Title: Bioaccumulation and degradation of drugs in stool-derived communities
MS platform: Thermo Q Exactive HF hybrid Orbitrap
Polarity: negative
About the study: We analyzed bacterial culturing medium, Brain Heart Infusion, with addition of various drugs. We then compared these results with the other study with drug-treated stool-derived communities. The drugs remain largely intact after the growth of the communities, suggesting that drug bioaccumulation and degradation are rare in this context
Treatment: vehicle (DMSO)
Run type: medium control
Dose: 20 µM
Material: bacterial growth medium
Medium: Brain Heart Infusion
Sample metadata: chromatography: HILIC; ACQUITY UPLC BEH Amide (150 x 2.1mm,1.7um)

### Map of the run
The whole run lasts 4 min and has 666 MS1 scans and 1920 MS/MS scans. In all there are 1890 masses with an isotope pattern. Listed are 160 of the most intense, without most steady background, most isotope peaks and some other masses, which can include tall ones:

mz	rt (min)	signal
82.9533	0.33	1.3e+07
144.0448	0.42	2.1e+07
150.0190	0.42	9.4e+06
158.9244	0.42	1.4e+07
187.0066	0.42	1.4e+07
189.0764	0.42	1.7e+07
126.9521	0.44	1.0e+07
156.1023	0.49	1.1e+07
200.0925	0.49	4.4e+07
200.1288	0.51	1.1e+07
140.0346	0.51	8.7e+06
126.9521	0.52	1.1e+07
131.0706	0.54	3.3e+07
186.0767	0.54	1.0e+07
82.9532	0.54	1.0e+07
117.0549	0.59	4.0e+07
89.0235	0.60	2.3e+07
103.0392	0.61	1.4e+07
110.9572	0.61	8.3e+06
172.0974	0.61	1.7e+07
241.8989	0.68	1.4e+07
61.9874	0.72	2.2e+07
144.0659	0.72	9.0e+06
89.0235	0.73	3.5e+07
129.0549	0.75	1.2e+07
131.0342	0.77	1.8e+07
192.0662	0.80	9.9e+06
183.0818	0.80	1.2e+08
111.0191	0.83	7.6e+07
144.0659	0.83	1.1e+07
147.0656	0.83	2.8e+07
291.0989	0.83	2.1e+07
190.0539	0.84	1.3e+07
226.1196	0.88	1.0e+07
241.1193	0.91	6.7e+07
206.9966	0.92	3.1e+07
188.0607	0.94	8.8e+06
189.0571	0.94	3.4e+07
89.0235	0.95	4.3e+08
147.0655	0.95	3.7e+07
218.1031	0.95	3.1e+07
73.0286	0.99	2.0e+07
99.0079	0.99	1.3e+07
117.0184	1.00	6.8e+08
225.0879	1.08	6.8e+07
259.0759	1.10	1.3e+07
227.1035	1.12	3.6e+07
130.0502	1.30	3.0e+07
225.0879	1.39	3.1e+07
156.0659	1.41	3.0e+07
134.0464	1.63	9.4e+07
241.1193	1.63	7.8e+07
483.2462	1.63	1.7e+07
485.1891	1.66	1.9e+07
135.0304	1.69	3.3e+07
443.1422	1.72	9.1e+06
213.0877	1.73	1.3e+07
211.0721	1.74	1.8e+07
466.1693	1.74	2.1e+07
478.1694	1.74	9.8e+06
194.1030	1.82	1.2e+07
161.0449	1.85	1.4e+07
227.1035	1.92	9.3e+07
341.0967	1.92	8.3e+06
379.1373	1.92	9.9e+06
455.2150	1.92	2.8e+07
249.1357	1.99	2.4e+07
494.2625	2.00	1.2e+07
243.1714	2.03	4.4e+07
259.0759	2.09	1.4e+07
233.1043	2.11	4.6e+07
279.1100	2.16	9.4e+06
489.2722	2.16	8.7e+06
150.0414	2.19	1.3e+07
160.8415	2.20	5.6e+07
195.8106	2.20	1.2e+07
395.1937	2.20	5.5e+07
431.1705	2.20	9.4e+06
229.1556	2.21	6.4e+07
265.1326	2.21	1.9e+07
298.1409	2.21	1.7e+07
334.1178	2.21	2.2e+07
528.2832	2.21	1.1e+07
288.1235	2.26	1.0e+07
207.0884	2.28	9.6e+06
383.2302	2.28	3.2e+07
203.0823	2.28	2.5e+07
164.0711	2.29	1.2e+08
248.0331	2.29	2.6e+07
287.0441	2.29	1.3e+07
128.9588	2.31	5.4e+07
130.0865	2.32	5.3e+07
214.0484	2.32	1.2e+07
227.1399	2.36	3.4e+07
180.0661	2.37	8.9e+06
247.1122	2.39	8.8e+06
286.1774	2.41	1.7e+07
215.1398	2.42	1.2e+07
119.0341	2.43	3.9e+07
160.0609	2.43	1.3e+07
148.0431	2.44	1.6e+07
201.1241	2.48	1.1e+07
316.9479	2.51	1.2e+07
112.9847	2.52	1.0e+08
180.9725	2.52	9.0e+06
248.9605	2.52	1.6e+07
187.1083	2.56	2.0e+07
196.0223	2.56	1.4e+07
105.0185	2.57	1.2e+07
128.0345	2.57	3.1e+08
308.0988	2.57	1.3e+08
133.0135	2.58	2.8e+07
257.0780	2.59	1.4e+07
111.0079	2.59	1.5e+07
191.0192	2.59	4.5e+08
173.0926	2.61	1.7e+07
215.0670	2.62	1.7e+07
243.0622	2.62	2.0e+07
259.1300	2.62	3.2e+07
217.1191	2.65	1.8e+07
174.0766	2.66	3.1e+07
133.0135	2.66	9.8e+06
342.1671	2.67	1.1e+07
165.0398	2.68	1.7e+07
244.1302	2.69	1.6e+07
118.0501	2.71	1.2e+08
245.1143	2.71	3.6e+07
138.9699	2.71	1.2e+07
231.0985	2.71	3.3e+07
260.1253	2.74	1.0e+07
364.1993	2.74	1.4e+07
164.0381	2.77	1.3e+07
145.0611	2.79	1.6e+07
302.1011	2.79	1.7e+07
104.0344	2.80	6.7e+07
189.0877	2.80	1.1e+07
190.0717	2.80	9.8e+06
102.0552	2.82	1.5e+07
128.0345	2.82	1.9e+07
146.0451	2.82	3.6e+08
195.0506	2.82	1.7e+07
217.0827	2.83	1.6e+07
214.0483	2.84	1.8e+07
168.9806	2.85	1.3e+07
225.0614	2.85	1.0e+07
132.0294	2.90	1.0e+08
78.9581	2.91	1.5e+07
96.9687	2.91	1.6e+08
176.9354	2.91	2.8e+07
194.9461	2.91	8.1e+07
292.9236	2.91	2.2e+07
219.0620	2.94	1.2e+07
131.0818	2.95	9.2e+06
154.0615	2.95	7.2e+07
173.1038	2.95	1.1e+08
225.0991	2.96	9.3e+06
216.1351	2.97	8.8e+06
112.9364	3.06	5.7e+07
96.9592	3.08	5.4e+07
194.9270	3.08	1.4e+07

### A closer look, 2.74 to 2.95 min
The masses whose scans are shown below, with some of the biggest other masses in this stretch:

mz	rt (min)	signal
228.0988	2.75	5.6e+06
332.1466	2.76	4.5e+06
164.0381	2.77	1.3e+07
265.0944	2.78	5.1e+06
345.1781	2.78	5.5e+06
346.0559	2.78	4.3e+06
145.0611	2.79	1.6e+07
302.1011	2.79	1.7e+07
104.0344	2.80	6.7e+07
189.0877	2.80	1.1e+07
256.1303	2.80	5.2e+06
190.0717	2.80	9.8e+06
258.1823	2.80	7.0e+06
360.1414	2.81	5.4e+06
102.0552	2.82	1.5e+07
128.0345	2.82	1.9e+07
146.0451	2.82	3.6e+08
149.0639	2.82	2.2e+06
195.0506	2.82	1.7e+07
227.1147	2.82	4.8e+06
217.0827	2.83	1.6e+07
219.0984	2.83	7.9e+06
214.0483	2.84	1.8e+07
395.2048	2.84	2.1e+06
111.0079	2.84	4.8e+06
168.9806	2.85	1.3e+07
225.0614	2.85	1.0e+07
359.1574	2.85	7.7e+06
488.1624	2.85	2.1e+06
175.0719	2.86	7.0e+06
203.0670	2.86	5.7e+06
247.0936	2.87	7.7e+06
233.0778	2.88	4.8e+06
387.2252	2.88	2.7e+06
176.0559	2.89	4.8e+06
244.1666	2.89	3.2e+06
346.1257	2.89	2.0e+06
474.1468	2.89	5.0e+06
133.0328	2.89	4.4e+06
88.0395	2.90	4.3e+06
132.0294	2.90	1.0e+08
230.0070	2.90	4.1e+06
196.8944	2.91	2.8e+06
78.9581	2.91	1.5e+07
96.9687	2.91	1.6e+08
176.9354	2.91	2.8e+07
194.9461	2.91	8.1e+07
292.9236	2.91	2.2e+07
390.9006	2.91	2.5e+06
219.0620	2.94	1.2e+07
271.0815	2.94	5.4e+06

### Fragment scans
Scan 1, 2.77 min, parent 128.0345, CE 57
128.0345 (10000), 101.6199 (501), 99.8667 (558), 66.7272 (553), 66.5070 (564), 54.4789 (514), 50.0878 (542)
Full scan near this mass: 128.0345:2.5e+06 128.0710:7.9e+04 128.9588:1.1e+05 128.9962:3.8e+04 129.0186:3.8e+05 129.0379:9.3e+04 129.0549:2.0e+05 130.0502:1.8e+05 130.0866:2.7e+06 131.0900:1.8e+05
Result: Ion formula C5H6NO3-; adduct and structure open. Another ion of the same compound would help confirm this.

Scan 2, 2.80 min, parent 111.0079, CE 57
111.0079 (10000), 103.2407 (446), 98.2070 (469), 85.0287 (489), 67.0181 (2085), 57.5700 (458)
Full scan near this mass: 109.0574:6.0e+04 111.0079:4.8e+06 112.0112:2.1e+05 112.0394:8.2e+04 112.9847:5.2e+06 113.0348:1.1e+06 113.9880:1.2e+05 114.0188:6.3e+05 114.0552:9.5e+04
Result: Likely formula C5H4O3 ([M-H]-, ion C5H3O3-). A better scan would help confirm this. (p = 0.84).
Possible structures for C5H4O3 [M-H]- (probability):
- 3-Furoic acid, O=C(O)c1ccoc1 0.32
- 2-Furoic acid, O=C(O)c1ccco1 0.06
- 4-hydroxy-5-methylidenefuran-2-one, C=C1OC(=O)C=C1O 0.04
- none of these 0.58
Peak assignments:
- 111.0079 = C5H3O3- (precursor)
- 67.0181 = C4H3O- loss of CO2

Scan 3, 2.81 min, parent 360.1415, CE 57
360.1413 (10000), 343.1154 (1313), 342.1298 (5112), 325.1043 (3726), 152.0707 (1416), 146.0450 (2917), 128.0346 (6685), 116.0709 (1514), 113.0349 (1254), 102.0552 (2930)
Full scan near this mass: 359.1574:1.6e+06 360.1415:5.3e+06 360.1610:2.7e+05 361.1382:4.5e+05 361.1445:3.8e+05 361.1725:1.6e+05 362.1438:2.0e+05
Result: [M-H]- of C14H23N3O8; probably Asp-Val-Glu, CC(C)C(NC(=O)C(N)CC(=O)O)C(=O)NC(CCC(=O)O)C(=O)O or a near isomer. (p = 0.70).
Peak assignments:
- 360.1413 = C14H22N3O8- (precursor)
- 343.1154 = C14H19N2O8- loss of NH3
- 342.1298 = C14H20N3O7- loss of H2O
- 325.1043 = C14H17N2O7- loss of H2O + NH3
- 152.0707 = C8H10NO2-
- 146.0450 = C5H8NO4-
- 128.0346 = C5H6NO3-
- 116.0709 = C5H10NO2-
- 113.0349 = C4H5N2O2-
- 102.0552 = C4H8NO2-

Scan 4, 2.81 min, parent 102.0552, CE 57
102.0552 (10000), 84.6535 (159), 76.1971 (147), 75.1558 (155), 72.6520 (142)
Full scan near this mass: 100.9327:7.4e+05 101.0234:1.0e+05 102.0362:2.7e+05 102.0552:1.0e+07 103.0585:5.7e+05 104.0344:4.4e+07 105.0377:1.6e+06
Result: Ion formula C4H8NO2-; adduct and structure open. May be an in-source fragment.

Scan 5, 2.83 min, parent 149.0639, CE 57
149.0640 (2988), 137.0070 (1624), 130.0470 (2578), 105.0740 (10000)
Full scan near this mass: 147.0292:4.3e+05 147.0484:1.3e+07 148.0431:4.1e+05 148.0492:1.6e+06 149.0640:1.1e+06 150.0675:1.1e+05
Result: Ion formula probably C6H13O2S-. A better scan would help confirm this. (p = 0.80).
Peak assignments:
- 149.0640 = C6H13O2S- (precursor)
- 105.0740 = C5H13S- loss of CO2

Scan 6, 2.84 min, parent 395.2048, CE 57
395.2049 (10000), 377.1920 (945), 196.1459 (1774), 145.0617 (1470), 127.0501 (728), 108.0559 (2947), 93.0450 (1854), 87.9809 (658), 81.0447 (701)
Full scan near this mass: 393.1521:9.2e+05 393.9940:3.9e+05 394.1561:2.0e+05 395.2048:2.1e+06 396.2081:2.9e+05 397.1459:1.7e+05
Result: Likely formula C17H28N6O5 ([M-H]-, ion C17H27N6O5-). (p = 0.97).
Possible structures for C17H28N6O5 [M-H]- (probability):
- CC(C)CC(NC(=O)C(N)Cc1cnc[nH]1)C(=O)NC(CCC(N)=O)C(=O)O 0.07
- CCC(C)C(NC(=O)C(N)Cc1cnc[nH]1)C(=O)NC(CCC(N)=O)C(=O)O 0.06
- none of these 0.87
Peak assignments:
- 395.2049 = C17H27N6O5- (precursor)
- 377.1920 = C17H25N6O4- loss of H2O
- 145.0617 = C5H9N2O3-
- 127.0501 = C5H7N2O2-
- 108.0559 = C5H6N3-
- 93.0450 = C5H5N2-
- 81.0447 = C4H5N2-

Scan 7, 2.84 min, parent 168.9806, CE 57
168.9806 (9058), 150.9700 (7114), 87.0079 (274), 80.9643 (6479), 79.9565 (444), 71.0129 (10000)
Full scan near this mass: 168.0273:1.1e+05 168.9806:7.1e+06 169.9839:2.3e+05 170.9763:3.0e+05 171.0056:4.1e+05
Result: Likely 3-sulfolactic acid, O=C(O)C(O)CS(=O)(=O)O (C3H6O6S, [M-H]-). (p = 0.77).
Possible structures for C3H6O6S [M-H]- (probability):
- 3-sulfolactic acid, O=C(O)C(O)CS(=O)(=O)O 0.77
- none of these 0.23
Peak assignments:
- 168.9806 = C3H5O6S- (precursor)
- 150.9700 = C3H3O5S- loss of H2O
- 80.9643 = HO3S- loss of C3H4O3
- 71.0129 = C3H3O2- loss of H2O4S

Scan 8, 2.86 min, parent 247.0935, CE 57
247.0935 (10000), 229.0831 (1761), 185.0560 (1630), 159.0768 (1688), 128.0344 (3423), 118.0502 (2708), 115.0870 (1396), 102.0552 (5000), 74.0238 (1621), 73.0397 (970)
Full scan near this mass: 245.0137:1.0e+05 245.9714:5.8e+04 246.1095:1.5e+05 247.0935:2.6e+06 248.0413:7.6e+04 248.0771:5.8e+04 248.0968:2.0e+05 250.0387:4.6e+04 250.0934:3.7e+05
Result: Tentatively Thr-Glu, CC(O)C(N)C(=O)NC(CCC(=O)O)C(=O)O or a related isomer (C9H16N2O6, [M-H]-). (p = 0.66).
Peak assignments:
- 247.0935 = C9H15N2O6- (precursor)
- 229.0831 = C9H13N2O5- loss of H2O
- 185.0560 = C7H9N2O4- loss of C2H6O2
- 159.0768 = C6H11N2O3- loss of C3H4O3
- 128.0344 = C5H6NO3-
- 118.0502 = C4H8NO3-
- 115.0870 = C5H11N2O-
- 102.0552 = C4H8NO2-
- 74.0238 = C2H4NO2-
- 73.0397 = C2H5N2O-

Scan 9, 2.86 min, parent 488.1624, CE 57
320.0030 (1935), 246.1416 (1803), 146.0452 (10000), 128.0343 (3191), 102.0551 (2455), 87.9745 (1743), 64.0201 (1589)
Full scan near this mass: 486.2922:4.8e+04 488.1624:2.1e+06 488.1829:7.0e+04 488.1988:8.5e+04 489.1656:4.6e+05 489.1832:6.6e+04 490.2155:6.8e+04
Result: By mass alone: 102.0551 C4H8NO2-, 64.0201 C4H2N-.

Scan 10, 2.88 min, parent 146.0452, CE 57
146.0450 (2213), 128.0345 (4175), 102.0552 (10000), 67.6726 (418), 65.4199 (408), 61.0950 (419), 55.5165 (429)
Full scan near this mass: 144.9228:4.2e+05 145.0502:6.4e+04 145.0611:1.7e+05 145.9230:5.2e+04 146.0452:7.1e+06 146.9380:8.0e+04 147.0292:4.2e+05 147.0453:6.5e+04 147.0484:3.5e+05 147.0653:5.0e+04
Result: Ion formula C5H8NO4-; adduct and structure open. (p = 1.00). Class: Carboxylic acids and derivatives. May be an in-source fragment.
Peak assignments:
- 146.0450 = C5H8NO4- (precursor)
- 128.0345 = C5H6NO3- loss of H2O
- 102.0552 = C4H8NO2- loss of CO2

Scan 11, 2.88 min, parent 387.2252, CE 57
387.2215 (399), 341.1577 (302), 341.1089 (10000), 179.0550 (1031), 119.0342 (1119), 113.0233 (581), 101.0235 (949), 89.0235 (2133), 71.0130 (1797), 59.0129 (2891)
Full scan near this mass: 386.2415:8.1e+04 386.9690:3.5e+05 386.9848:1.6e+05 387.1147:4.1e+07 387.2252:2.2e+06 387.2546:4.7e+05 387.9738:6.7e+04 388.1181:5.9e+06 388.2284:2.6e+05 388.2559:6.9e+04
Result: Probably not a sample metabolite as such: magnesium adduct ion, MgC15H38NO6Cl-. (p = 0.51) The spectrum may be mixed.

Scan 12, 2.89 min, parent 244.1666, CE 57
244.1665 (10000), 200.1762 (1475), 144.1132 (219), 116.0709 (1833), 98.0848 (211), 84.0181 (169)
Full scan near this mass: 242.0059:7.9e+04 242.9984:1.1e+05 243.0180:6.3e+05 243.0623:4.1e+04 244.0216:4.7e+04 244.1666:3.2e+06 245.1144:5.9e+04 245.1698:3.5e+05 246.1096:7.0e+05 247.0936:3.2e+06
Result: Tentatively Lysylvaline, CC(C)C(NC(=O)C(N)CCCCN)C(=O)O or a related isomer (C11H23N3O3, [M-H]-). (p = 0.54).
Possible structures for C11H23N3O3 [M-H]- (probability):
- Lysylvaline, CC(C)C(NC(=O)C(N)CCCCN)C(=O)O 0.22
- CCNCCCNC(=O)NC(C(=O)O)C(C)C 0.03
- Valyllysine, CC(C)C(N)C(=O)NC(CCCCN)C(=O)O 0.03
- none of these 0.72
Peak assignments:
- 244.1665 = C11H22N3O3- (precursor)
- 200.1762 = C10H22N3O- loss of CO2
- 144.1132 = C6H14N3O-
- 116.0709 = C5H10NO2-

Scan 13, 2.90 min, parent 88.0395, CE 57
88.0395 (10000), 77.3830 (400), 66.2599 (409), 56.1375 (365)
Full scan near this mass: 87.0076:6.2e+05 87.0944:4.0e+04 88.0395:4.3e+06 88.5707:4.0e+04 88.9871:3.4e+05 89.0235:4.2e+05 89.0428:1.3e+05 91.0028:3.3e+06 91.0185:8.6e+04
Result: Ion formula C3H6NO2-; adduct and structure open. May be an in-source fragment.

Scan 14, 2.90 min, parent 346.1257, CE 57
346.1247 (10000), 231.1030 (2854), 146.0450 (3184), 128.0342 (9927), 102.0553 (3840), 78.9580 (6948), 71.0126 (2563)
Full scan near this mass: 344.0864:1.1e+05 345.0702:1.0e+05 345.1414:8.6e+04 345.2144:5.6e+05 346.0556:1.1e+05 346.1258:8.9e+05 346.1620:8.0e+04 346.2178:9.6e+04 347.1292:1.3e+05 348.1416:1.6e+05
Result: Ion formula probably C13H20N3O8-. (p = 0.71).
Peak assignments:
- 346.1247 = C13H20N3O8- (precursor)
- 146.0450 = C5H8NO4-
- 128.0342 = C5H6NO3-
- 102.0553 = C4H8NO2-
- 71.0126 = C3H3O2-

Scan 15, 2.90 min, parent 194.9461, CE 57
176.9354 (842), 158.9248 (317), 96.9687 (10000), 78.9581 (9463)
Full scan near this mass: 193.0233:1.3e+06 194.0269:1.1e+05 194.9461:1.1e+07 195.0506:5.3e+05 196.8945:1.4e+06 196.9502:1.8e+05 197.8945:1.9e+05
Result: Likely inorganic or metal-containing ion. (p = 0.80)

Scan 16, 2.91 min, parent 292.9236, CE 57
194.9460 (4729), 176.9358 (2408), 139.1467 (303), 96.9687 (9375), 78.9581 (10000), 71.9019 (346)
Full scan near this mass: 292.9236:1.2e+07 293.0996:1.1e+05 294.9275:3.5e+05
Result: Likely inorganic or metal-containing ion. (p = 0.80)

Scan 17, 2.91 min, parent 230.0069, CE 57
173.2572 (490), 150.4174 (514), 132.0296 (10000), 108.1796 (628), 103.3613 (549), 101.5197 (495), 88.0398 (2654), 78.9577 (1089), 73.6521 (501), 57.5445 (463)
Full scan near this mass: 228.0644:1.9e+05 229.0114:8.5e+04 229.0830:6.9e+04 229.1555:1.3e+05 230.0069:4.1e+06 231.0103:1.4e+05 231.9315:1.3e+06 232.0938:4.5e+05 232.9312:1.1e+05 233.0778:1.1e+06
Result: Likely formula C4H10NO8P ([M-H]-, ion C4H9NO8P-). (p = 0.87). Class: Carboxylic acids and derivatives.
Possible structures for C4H10NO8P [M-H]- (probability):
- 2-amino-3,4-dihydroxy-4-phosphonooxybutanoic acid, NC(C(=O)O)C(O)C(O)OP(=O)(O)O 0.28
- NC(CC(O)(O)OP(=O)(O)O)C(=O)O (in silico) 0.08
- none of these 0.64
Peak assignments:
- 132.0296 = C4H6NO4- loss of H3PO4
- 88.0398 = C3H6NO2-
- 78.9577 = O3P-

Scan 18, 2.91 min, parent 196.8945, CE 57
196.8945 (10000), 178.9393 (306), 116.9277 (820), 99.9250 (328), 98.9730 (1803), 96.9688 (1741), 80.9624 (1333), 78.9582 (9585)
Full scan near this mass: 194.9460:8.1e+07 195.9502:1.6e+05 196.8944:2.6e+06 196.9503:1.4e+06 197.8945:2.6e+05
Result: Likely inorganic or metal-containing ion. (p = 0.80)

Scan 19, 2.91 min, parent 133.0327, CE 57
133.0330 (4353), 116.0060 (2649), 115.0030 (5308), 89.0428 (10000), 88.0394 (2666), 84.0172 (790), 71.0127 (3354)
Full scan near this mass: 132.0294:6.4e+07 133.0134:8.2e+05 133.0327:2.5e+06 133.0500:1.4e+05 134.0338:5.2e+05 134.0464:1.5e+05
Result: Ion formula C4H6NO4-; adduct and structure open. What was isolated is the M+1 isotope of that ion.

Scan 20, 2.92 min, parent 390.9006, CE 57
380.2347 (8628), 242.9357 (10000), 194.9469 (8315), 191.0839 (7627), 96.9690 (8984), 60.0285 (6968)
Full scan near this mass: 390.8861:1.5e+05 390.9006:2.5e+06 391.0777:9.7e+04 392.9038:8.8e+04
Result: Likely inorganic or metal-containing ion. A better scan would help confirm this. (p = 0.78)

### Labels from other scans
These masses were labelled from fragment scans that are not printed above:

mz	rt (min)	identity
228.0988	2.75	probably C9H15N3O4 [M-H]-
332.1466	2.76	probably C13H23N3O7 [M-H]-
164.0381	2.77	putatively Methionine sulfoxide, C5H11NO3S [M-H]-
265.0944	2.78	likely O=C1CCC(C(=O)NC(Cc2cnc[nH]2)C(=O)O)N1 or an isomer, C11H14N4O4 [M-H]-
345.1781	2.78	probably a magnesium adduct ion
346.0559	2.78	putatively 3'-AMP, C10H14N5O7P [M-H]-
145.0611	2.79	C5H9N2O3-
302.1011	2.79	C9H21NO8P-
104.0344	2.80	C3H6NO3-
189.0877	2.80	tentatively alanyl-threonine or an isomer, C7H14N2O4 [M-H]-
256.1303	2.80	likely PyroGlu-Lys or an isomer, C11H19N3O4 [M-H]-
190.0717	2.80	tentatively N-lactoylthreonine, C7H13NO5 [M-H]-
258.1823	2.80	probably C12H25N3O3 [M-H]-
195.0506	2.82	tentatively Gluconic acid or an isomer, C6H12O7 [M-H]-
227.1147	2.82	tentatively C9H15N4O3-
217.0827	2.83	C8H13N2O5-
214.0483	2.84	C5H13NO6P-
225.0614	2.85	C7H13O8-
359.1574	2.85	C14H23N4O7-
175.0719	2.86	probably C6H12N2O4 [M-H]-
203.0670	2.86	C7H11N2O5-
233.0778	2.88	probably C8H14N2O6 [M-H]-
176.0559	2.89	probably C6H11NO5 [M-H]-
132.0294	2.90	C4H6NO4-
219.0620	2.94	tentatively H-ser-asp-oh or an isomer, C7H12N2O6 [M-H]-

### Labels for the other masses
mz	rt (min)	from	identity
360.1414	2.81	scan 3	likely Asp-Val-Glu or an isomer, C14H23N3O8 [M-H]-
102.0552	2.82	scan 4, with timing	C4H8NO2-, probably an in-source fragment of the molecule that gives 146.0451 (C5H8NO4-)
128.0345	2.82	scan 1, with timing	C5H6NO3-, probably an in-source fragment of the molecule that gives 146.0451 (C5H8NO4-)
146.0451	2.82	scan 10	C5H8NO4-
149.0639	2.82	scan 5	tentatively C6H13O2S-
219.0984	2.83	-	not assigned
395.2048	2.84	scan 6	probably C17H28N6O5 [M-H]-
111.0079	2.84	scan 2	probably C5H4O3 [M-H]-
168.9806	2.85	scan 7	likely 3-sulfolactic acid, C3H6O6S [M-H]-
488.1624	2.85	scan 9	not assigned
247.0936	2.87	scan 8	tentatively Thr-Glu or an isomer, C9H16N2O6 [M-H]-
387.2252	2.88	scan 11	probably a magnesium adduct ion
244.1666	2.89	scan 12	tentatively Lysylvaline or an isomer, C11H23N3O3 [M-H]-
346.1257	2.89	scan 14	tentatively C13H20N3O8-
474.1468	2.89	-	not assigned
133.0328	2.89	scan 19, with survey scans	probably an isotope peak of 132.0294
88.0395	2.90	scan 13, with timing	C3H6NO2-, probably an in-source fragment of the molecule that gives 230.0070 (C4H10NO8P)
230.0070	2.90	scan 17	probably C4H10NO8P [M-H]-
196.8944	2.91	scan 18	probably an inorganic or metal-containing ion
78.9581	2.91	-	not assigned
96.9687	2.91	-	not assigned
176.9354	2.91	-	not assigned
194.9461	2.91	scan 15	probably an inorganic or metal-containing ion
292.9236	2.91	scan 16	probably an inorganic or metal-containing ion
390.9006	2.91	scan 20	probably an inorganic or metal-containing ion
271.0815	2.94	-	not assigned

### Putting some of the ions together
- At 2.90 min, 2 masses probably come from one molecule, C4H10NO8P: 230.0070 [M-H]- and 88.0395 fragment.